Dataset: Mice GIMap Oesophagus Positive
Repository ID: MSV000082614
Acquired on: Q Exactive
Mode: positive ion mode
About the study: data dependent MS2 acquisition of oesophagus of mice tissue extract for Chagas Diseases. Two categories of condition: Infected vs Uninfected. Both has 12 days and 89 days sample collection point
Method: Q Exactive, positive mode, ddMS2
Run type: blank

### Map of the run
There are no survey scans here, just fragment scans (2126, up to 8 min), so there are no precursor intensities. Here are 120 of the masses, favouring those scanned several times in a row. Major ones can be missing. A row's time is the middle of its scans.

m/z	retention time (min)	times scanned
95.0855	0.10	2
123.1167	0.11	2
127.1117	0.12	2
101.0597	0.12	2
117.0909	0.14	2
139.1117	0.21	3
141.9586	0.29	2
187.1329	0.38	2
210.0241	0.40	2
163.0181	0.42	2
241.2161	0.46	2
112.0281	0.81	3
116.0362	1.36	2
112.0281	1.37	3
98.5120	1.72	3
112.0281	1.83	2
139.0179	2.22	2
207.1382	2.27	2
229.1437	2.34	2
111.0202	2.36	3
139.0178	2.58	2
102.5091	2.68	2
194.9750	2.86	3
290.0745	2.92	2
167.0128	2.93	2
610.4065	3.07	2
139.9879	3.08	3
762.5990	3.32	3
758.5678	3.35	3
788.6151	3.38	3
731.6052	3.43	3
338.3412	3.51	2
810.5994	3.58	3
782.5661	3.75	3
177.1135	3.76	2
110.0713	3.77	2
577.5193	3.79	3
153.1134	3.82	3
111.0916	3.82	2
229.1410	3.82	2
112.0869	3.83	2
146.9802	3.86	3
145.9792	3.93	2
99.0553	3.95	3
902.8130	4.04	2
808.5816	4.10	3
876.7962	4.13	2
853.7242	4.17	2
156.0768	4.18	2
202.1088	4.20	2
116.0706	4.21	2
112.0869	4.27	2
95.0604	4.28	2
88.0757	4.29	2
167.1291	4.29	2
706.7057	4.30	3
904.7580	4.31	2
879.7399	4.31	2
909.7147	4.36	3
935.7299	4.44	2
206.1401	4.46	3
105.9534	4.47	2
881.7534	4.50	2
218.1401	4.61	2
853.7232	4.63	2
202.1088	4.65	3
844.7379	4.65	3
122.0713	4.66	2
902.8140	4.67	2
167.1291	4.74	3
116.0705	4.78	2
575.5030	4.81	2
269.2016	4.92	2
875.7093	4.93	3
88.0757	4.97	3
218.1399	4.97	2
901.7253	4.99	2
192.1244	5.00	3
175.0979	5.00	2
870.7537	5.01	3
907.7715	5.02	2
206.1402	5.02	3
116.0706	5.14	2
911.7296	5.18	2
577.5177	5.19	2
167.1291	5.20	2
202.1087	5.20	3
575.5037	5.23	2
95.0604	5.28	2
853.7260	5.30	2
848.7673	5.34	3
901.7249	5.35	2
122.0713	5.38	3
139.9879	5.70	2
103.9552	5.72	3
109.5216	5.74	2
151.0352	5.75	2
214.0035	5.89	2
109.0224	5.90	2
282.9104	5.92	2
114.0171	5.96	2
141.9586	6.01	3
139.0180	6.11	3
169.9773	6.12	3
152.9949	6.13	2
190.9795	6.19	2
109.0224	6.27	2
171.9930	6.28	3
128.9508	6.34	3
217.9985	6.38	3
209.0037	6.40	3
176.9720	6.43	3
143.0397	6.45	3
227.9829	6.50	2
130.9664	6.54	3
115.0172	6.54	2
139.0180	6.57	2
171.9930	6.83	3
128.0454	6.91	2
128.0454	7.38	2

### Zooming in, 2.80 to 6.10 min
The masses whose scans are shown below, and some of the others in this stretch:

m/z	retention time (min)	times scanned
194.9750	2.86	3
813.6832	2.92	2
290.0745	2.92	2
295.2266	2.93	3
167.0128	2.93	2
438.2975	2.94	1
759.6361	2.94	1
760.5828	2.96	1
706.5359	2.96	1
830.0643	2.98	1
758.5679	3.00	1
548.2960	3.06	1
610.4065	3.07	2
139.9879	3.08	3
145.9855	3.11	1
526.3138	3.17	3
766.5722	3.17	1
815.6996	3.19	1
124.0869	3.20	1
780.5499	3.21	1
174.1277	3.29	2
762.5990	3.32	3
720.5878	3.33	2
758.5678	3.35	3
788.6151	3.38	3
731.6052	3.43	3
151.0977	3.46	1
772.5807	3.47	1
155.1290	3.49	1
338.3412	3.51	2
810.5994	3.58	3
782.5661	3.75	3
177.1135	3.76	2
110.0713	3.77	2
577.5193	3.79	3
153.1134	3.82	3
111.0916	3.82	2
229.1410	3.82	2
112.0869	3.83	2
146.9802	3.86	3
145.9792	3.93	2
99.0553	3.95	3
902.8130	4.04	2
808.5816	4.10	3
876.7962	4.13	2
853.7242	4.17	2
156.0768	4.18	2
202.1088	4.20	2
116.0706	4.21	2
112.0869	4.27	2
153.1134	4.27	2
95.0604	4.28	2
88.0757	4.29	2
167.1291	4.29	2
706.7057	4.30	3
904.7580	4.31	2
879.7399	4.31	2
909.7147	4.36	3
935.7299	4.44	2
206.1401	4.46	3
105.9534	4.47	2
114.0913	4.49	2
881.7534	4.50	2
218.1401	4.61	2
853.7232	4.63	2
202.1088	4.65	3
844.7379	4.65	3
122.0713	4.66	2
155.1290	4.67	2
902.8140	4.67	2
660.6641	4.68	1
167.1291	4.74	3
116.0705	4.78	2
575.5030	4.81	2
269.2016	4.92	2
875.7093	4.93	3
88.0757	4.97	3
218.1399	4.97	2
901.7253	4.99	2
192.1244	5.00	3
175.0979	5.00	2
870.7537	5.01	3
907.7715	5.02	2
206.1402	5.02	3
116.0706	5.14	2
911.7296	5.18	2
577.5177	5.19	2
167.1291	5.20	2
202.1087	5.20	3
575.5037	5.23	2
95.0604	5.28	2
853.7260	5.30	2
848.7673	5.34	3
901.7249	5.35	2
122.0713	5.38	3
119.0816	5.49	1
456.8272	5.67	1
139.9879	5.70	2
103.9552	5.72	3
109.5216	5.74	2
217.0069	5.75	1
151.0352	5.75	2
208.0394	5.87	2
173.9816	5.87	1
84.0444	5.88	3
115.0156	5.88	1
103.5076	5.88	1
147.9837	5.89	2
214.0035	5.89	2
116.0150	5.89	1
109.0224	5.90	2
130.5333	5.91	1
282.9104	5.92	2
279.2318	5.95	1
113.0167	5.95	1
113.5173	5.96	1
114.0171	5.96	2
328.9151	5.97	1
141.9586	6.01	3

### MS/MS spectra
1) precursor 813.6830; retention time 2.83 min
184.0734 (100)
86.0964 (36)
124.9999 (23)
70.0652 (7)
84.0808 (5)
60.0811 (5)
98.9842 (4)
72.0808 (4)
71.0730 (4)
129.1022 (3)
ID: [M+H]+ of SM 42:2;O2, C47H93N2O6P (rule-based lipid annotation).
Peak assignments:
60.0811 = C3H10N+
70.0652 = C4H8N+
84.0808 = C5H10N+
86.0964 = C5H12N+
124.9999 = C2H6O4P+
184.0734 = C5H15NO4P+

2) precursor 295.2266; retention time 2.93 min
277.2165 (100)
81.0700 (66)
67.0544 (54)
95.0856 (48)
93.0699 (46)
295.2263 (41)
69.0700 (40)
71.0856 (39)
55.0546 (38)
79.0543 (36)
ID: Composition C18H31O3+; not identified further.
Peak assignments:
55.0546 = C4H7+
67.0544 = C5H7+
69.0700 = C5H9+
71.0856 = C5H11+
79.0543 = C6H7+
81.0700 = C6H9+
93.0699 = C7H9+
95.0856 = C7H11+
277.2165 = C18H29O2+
295.2263 = precursor

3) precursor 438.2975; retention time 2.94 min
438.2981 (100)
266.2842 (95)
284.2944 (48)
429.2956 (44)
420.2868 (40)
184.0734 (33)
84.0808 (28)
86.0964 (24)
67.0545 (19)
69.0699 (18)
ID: C21H45NO6P+; most likely C21H44NO6P as [M+H]+. No structure assigned. Likely class: Glycerophospholipids.
Peak assignments:
67.0545 = C5H7+
69.0699 = C5H9+
84.0808 = C5H10N+
86.0964 = C5H12N+
184.0734 = C5H15NO4P+
266.2842 = C18H36N+
284.2944 = C18H38NO+
420.2868 = C21H43NO5P+
438.2981 = precursor
Ranked candidates for C21H44NO6P [M+H]+:
CCCCCCCCCCCCCCC=CNCCOP(=O)(O)OCC(O)CO (in silico), p=0.06
CCCCCCCCCCCCCCC=COCC(CO)OP(=O)(O)OCCN, p=0.05
other, p=0.89

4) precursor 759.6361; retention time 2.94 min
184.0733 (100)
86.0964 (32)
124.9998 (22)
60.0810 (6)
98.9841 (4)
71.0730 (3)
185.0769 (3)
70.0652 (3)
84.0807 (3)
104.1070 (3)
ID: Level 3: SM 38:1;O2 | C43H87N2O6P | [M+H]+.
Peak assignments:
60.0810 = C3H10N+
86.0964 = C5H12N+
124.9998 = C2H6O4P+
184.0733 = C5H15NO4P+

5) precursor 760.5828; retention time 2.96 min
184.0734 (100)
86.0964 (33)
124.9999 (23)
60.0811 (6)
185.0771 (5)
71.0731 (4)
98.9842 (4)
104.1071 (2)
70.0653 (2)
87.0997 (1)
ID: Lipid: PC 34:1 (C42H82NO8P, [M+H]+). Sum composition; the individual chains are not resolved.
Peak assignments:
60.0811 = C3H10N+
86.0964 = C5H12N+
124.9999 = C2H6O4P+
184.0734 = C5H15NO4P+

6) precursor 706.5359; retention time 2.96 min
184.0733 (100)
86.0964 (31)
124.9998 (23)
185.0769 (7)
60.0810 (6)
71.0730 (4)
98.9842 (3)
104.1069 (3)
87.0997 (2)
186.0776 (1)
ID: [M+H]+ of PC 30:0, C38H76NO8P (rule-based lipid annotation).
Peak assignments:
60.0810 = C3H10N+
86.0964 = C5H12N+
124.9998 = C2H6O4P+
184.0733 = C5H15NO4P+

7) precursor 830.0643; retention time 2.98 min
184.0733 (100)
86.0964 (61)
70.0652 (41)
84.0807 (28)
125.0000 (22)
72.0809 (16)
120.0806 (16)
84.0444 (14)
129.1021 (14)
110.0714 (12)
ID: Low-mass fragments fit 129.1021 C6H13N2O+, 120.0806 C8H10N+, 110.0714 C5H8N3+, 86.0964 C5H12N+, 84.0807 C5H10N+, 84.0444 C4H6NO+, 72.0809 C4H10N+, 70.0652 C4H8N+. Often a marker: 120.0806 (phenylalanine immonium), 84.0807 (lysine or pipecolate immonium), 70.0652 (proline immonium); isomers are possible.

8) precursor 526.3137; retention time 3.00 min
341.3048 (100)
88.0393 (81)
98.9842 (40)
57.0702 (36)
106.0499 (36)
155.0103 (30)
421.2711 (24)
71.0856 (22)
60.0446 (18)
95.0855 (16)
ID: [M+H]+ of LPS 18:0, C24H48NO9P.
Peak assignments:
57.0702 = C4H9+
60.0446 = C2H6NO+
71.0856 = C5H11+
88.0393 = C3H6NO2+
95.0855 = C7H11+
98.9842 = H4O4P+
106.0499 = C3H8NO3+
155.0103 = C3H8O5P+
341.3048 = C21H41O3+
421.2711 = C21H42O6P+

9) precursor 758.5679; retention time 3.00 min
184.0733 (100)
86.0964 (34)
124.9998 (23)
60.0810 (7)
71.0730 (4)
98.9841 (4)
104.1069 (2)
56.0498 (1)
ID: Fragments are those of a phosphatidylcholine. Mass fits PC 34:2, C42H80NO8P, as [M+H]+.
Peak assignments:
60.0810 = C3H10N+
86.0964 = C5H12N+
98.9841 = H4O4P+
124.9998 = C2H6O4P+
184.0733 = C5H15NO4P+

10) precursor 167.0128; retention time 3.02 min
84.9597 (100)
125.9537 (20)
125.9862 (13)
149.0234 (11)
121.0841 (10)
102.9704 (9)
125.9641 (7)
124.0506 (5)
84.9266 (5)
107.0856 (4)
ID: Reads as inorganic or metal-containing ion.

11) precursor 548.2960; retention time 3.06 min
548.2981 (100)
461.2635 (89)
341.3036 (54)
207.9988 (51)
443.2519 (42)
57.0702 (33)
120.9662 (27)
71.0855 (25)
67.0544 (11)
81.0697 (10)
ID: Tentatively the lipid LPS 18:0 (C24H48NO9P, [M+Na]+).
Peak assignments:
57.0702 = C4H9+
67.0544 = C5H7+
71.0855 = C5H11+
81.0697 = C6H9+
207.9988 = C3H8NNaO6P+
461.2635 = C21H43NaO7P+
548.2981 = precursor

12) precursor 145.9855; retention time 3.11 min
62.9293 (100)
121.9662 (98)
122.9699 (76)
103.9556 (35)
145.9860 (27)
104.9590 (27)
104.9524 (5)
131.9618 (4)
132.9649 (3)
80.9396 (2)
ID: Reads as inorganic or metal-containing ion.

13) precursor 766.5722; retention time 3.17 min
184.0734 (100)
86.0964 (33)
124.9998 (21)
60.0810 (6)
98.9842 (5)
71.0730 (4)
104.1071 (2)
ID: Lipid: PC O-36:5 (C44H80NO7P, [M+H]+). Sum composition; the individual chains are not resolved.
Peak assignments:
60.0810 = C3H10N+
86.0964 = C5H12N+
98.9842 = H4O4P+
124.9998 = C2H6O4P+
184.0734 = C5H15NO4P+

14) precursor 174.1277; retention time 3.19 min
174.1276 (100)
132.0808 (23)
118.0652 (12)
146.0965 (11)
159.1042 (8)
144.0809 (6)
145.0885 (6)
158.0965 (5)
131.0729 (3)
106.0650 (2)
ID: Tentative: 2,2,4-Trimethyl-1,2-dihydroquinoline (C12H15N, [M+H]+), c12ccccc1NC(C)(C)C=C2C, or a close isomer.
Peak assignments:
106.0650 = C7H8N+
118.0652 = C8H8N+
131.0729 = C9H9N+•
132.0808 = C9H10N+
144.0809 = C10H10N+
145.0885 = C10H11N+•
146.0965 = C10H12N+
158.0965 = C11H12N+
159.1042 = C11H13N+•
174.1276 = precursor

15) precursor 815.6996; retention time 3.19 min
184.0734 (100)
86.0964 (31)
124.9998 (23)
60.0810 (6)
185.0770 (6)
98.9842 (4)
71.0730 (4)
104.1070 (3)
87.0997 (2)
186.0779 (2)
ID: [M+H]+ of SM 42:1;O2, C47H95N2O6P (rule-based lipid annotation). Only the total of carbons and double bonds is known.
Peak assignments:
60.0810 = C3H10N+
86.0964 = C5H12N+
98.9842 = H4O4P+
124.9998 = C2H6O4P+
184.0734 = C5H15NO4P+

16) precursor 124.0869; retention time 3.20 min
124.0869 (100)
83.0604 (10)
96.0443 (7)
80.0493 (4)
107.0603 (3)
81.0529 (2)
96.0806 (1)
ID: Composition C6H10N3+; not identified further.
Peak assignments:
80.0493 = C5H6N+
83.0604 = C4H7N2+
107.0603 = C6H7N2+
124.0869 = precursor

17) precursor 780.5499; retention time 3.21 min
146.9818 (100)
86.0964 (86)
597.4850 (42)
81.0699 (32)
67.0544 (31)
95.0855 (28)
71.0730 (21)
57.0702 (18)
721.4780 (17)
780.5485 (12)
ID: C42H80NNaO8P+; most likely C42H80NO8P as [M+Na]+. No structure assigned. Likely class: Glycerophospholipids.
Peak assignments:
57.0702 = C4H9+
67.0544 = C5H7+
81.0699 = C6H9+
86.0964 = C5H12N+
95.0855 = C7H11+
146.9818 = C2H5NaO4P+
721.4780 = C39H71NaO8P+
780.5485 = precursor

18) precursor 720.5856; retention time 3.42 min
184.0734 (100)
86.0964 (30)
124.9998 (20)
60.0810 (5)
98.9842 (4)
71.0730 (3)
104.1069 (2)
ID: Low-mass fragments fit 86.0964 C5H12N+, 60.0810 C3H10N+.

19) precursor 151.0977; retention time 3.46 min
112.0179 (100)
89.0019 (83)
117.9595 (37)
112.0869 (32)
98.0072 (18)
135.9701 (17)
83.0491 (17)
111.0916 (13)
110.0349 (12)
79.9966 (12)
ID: Best ion formula, uncertain: C7H11N4+. Another ion of the same compound would help confirm this. Some main peaks are unassigned, so the spectrum may be mixed.

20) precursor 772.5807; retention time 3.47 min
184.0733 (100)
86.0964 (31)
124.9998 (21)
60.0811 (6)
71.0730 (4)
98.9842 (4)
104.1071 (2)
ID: Low-mass fragments fit 86.0964 C5H12N+, 60.0811 C3H10N+.

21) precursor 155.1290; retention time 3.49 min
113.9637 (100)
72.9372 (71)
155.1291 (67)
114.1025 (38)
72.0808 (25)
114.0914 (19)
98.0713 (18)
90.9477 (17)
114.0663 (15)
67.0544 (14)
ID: Composition C7H15N4+; not identified further. Some main peaks are unassigned, so the spectrum may be mixed.

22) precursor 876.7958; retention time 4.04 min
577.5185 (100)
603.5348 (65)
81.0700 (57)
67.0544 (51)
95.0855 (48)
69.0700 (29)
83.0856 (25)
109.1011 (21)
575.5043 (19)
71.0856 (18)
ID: Low-mass fragments fit 109.1011 C8H13+, 95.0855 C7H11+, 83.0856 C6H11+, 81.0700 C6H9+, 71.0856 C5H11+, 69.0700 C5H9+, 67.0544 C5H7+.

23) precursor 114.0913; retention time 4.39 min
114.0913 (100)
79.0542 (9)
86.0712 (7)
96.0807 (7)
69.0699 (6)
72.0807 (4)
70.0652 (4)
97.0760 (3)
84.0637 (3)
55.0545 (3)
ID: [M+H]+ of C6H11NO, probably Caprolactam, OC1=NCCCCC1.
Peak assignments:
55.0545 = C4H7+
69.0699 = C5H9+
70.0652 = C4H8N+
72.0807 = C4H10N+
79.0542 = C6H7+
96.0807 = C6H10N+
114.0913 = precursor
Ranked candidates for C6H11NO [M+H]+:
Caprolactam, OC1=NCCCCC1, p=0.74
other, p=0.26

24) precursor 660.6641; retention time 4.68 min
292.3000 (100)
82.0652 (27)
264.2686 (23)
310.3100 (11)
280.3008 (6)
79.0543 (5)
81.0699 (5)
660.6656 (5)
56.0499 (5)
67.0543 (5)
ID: Tentatively the lipid Cer 44:1;O2 (C44H87NO3, [M+H-H2O]+).
Peak assignments:
56.0499 = C3H6N+
67.0543 = C5H7+
79.0543 = C6H7+
81.0699 = C6H9+
82.0652 = C5H8N+
264.2686 = C18H34N+
280.3008 = C19H38N+
292.3000 = C20H38N+
310.3100 = C20H40NO+
660.6656 = precursor

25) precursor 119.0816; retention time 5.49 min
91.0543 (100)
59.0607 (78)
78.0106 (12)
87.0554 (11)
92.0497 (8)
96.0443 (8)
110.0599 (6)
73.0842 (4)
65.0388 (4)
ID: Best ion formula, uncertain: C4H11N2O2+. Another ion of the same compound would help confirm this.

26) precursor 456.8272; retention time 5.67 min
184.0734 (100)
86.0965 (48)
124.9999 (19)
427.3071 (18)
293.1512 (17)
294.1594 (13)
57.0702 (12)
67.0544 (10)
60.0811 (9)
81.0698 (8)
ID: Low-mass fragments fit 86.0965 C5H12N+, 81.0698 C6H9+, 67.0544 C5H7+, 60.0811 C3H10N+, 57.0702 C4H9+.

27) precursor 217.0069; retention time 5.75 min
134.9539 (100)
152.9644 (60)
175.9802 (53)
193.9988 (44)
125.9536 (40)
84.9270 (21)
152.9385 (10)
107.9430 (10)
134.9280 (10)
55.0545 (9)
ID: Reads as inorganic or metal-containing ion.

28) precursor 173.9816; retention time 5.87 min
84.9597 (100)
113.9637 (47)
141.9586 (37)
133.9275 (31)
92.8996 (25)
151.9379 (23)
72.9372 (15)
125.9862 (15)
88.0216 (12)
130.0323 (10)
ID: Reads as inorganic or metal-containing ion.

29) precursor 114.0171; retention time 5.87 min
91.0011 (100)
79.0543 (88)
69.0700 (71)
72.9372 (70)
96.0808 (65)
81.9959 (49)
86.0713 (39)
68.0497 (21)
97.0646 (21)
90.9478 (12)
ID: Unknown.

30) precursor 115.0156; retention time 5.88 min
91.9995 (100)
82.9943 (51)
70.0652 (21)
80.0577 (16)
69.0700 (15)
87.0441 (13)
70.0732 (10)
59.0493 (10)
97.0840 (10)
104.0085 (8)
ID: Unknown.

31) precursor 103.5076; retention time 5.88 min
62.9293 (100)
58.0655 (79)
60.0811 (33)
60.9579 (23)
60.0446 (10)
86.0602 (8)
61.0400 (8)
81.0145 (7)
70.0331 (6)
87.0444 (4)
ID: Unknown.

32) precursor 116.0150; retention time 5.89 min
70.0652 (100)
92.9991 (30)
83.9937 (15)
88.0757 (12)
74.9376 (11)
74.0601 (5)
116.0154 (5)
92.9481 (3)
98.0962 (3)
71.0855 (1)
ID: Unassigned.

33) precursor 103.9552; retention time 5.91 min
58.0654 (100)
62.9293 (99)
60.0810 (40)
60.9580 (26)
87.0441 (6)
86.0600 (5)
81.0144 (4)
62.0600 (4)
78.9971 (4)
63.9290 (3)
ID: Not annotated.

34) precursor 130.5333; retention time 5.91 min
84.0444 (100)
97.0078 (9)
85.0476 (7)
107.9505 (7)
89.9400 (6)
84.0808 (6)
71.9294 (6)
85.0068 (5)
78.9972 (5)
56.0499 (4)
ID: Unassigned.

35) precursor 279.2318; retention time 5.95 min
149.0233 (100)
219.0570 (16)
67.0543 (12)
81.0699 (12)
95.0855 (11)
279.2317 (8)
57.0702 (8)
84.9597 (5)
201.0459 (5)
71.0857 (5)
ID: Composition C18H31O2+; not identified further. Some main peaks are unassigned, so the spectrum may be mixed.

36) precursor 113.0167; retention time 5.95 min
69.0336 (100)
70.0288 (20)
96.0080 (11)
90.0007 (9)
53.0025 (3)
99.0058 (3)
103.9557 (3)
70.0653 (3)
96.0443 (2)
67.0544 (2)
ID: Unknown.

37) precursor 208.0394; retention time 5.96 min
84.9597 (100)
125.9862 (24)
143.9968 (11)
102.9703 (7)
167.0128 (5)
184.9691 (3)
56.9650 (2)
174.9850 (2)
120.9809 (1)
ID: Reads as inorganic or metal-containing ion.

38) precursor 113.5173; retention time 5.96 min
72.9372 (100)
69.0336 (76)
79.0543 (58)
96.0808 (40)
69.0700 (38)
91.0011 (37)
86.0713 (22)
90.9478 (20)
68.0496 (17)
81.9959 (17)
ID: Unassigned.

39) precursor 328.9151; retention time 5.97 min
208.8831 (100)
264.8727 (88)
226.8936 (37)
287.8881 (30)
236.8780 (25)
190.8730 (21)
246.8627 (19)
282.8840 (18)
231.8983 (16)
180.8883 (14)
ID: Reads as inorganic or metal-containing ion.

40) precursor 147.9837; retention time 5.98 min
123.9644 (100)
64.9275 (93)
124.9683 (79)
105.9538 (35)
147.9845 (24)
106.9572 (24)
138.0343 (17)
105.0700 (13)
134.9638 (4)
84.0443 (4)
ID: Reads as inorganic or metal-containing ion.

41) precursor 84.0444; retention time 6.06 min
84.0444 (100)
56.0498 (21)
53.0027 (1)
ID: C4H6NO+; most likely C4H5NO as [M+H]+. No structure assigned. A better scan would help confirm this.
Peak assignments:
56.0498 = C3H6N+
84.0444 = precursor

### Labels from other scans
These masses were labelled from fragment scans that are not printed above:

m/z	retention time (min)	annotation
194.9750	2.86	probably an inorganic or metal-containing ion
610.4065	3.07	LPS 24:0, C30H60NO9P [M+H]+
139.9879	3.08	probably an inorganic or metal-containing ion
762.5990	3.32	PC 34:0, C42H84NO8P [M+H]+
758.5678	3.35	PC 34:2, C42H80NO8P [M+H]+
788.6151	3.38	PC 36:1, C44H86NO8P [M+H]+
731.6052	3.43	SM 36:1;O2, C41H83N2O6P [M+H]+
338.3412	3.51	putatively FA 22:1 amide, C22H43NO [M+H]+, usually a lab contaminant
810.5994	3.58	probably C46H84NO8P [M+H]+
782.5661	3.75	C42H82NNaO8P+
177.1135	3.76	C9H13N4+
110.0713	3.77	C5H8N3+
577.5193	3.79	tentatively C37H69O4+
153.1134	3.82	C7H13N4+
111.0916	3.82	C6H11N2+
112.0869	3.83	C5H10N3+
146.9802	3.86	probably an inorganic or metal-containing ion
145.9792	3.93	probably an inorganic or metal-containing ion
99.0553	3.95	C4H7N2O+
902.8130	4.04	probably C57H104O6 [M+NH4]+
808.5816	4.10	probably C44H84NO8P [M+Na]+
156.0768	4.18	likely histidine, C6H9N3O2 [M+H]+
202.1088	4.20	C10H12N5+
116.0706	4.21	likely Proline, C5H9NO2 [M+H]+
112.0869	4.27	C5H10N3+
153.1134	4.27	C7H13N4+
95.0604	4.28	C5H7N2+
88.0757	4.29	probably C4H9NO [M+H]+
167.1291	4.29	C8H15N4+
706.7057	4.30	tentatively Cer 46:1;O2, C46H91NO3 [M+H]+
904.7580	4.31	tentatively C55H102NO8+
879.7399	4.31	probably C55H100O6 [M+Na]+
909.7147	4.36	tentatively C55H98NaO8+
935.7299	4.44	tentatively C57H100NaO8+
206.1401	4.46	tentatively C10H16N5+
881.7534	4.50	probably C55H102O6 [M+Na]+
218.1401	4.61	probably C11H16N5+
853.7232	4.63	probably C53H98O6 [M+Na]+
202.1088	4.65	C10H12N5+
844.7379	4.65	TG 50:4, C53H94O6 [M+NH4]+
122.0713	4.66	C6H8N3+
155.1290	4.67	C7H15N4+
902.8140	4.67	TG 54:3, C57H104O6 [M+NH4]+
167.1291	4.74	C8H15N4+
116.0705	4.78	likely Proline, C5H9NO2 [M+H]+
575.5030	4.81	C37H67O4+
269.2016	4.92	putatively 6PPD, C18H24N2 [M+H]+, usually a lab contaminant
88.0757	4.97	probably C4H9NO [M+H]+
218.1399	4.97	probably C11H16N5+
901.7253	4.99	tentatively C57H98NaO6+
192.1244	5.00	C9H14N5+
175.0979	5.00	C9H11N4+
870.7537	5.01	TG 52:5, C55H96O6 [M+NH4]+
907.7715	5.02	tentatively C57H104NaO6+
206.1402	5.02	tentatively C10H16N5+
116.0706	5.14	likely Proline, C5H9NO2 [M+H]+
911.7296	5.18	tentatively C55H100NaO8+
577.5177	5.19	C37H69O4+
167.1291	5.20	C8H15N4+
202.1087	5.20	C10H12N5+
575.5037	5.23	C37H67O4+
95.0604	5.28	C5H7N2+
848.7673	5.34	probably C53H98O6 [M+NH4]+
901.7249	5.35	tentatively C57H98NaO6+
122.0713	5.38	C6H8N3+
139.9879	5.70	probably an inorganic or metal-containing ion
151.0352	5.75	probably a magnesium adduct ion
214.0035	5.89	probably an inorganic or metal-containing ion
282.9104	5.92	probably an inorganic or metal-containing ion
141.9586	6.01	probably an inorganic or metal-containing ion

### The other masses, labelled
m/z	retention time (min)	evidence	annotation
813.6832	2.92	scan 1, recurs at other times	SM 42:2;O2, C47H93N2O6P [M+H]+ (perhaps background, or a peak's tail)
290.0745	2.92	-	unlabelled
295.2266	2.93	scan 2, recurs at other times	C18H31O3+ (perhaps background, or a peak's tail)
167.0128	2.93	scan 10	probably an inorganic or metal-containing ion
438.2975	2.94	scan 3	probably C21H44NO6P [M+H]+
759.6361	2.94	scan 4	SM 38:1;O2, C43H87N2O6P [M+H]+
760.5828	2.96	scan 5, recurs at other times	PC 34:1, C42H82NO8P [M+H]+ (perhaps background, or a peak's tail)
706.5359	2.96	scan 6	PC 30:0, C38H76NO8P [M+H]+
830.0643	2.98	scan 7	unlabelled
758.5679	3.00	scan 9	PC 34:2, C42H80NO8P [M+H]+
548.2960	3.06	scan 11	tentatively LPS 18:0, C24H48NO9P [M+Na]+
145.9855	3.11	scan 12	probably an inorganic or metal-containing ion
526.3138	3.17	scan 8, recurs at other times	LPS 18:0, C24H48NO9P [M+H]+ (perhaps background, or a peak's tail)
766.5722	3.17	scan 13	PC O-36:5, C44H80NO7P [M+H]+
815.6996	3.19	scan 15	SM 42:1;O2, C47H95N2O6P [M+H]+
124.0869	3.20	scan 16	C6H10N3+
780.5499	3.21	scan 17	probably C42H80NO8P [M+Na]+
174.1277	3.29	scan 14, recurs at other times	tentatively 2,2,4-Trimethyl-1,2-dihydroquinoline or an isomer, C12H15N [M+H]+, usually a lab contaminant (perhaps background, or a peak's tail)
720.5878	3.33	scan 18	unlabelled
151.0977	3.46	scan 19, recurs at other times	tentatively C7H11N4+ (the spectrum may be mixed) (perhaps background, or a peak's tail)
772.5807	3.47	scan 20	unlabelled
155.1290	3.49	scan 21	probably C7H15N4+ (the spectrum may be mixed)
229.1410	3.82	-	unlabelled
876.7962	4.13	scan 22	unlabelled
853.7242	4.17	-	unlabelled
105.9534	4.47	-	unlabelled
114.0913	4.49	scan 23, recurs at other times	likely Caprolactam, C6H11NO [M+H]+, usually a lab contaminant (perhaps background, or a peak's tail)
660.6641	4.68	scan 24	tentatively Cer 44:1;O2, C44H87NO3 [M+H-H2O]+
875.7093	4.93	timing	probably [M+Na]+ of the molecule that gives 870.7537 (TG 52:5)
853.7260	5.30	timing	probably [M+Na]+ of the molecule that gives 848.7673 (C53H98O6)
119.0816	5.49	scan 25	tentatively C4H11N2O2+
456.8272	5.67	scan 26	unlabelled
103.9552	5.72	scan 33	unlabelled
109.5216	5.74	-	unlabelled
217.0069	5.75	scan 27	probably an inorganic or metal-containing ion
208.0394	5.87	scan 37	probably an inorganic or metal-containing ion
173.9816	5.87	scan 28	probably an inorganic or metal-containing ion
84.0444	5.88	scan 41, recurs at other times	probably C4H5NO [M+H]+ (perhaps background, or a peak's tail)
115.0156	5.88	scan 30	unlabelled
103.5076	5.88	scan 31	unlabelled
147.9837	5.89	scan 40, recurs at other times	probably an inorganic or metal-containing ion (perhaps background, or a peak's tail)
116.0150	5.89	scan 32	unlabelled
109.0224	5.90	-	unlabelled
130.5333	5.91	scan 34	unlabelled
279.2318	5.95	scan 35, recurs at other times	probably C18H31O2+ (the spectrum may be mixed) (perhaps background, or a peak's tail)
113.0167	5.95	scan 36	unlabelled
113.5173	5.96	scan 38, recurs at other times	unlabelled (perhaps background, or a peak's tail)
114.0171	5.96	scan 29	unlabelled
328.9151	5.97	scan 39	probably an inorganic or metal-containing ion

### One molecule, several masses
- At 5.01 min, 2 masses probably come from one molecule, TG 52:5 (C55H96O6): 870.7537 [M+NH4]+ and 875.7093 [M+Na]+.
- At 5.34 min, 2 masses probably come from one molecule, C53H98O6: 848.7673 [M+NH4]+ and 853.7260 [M+Na]+.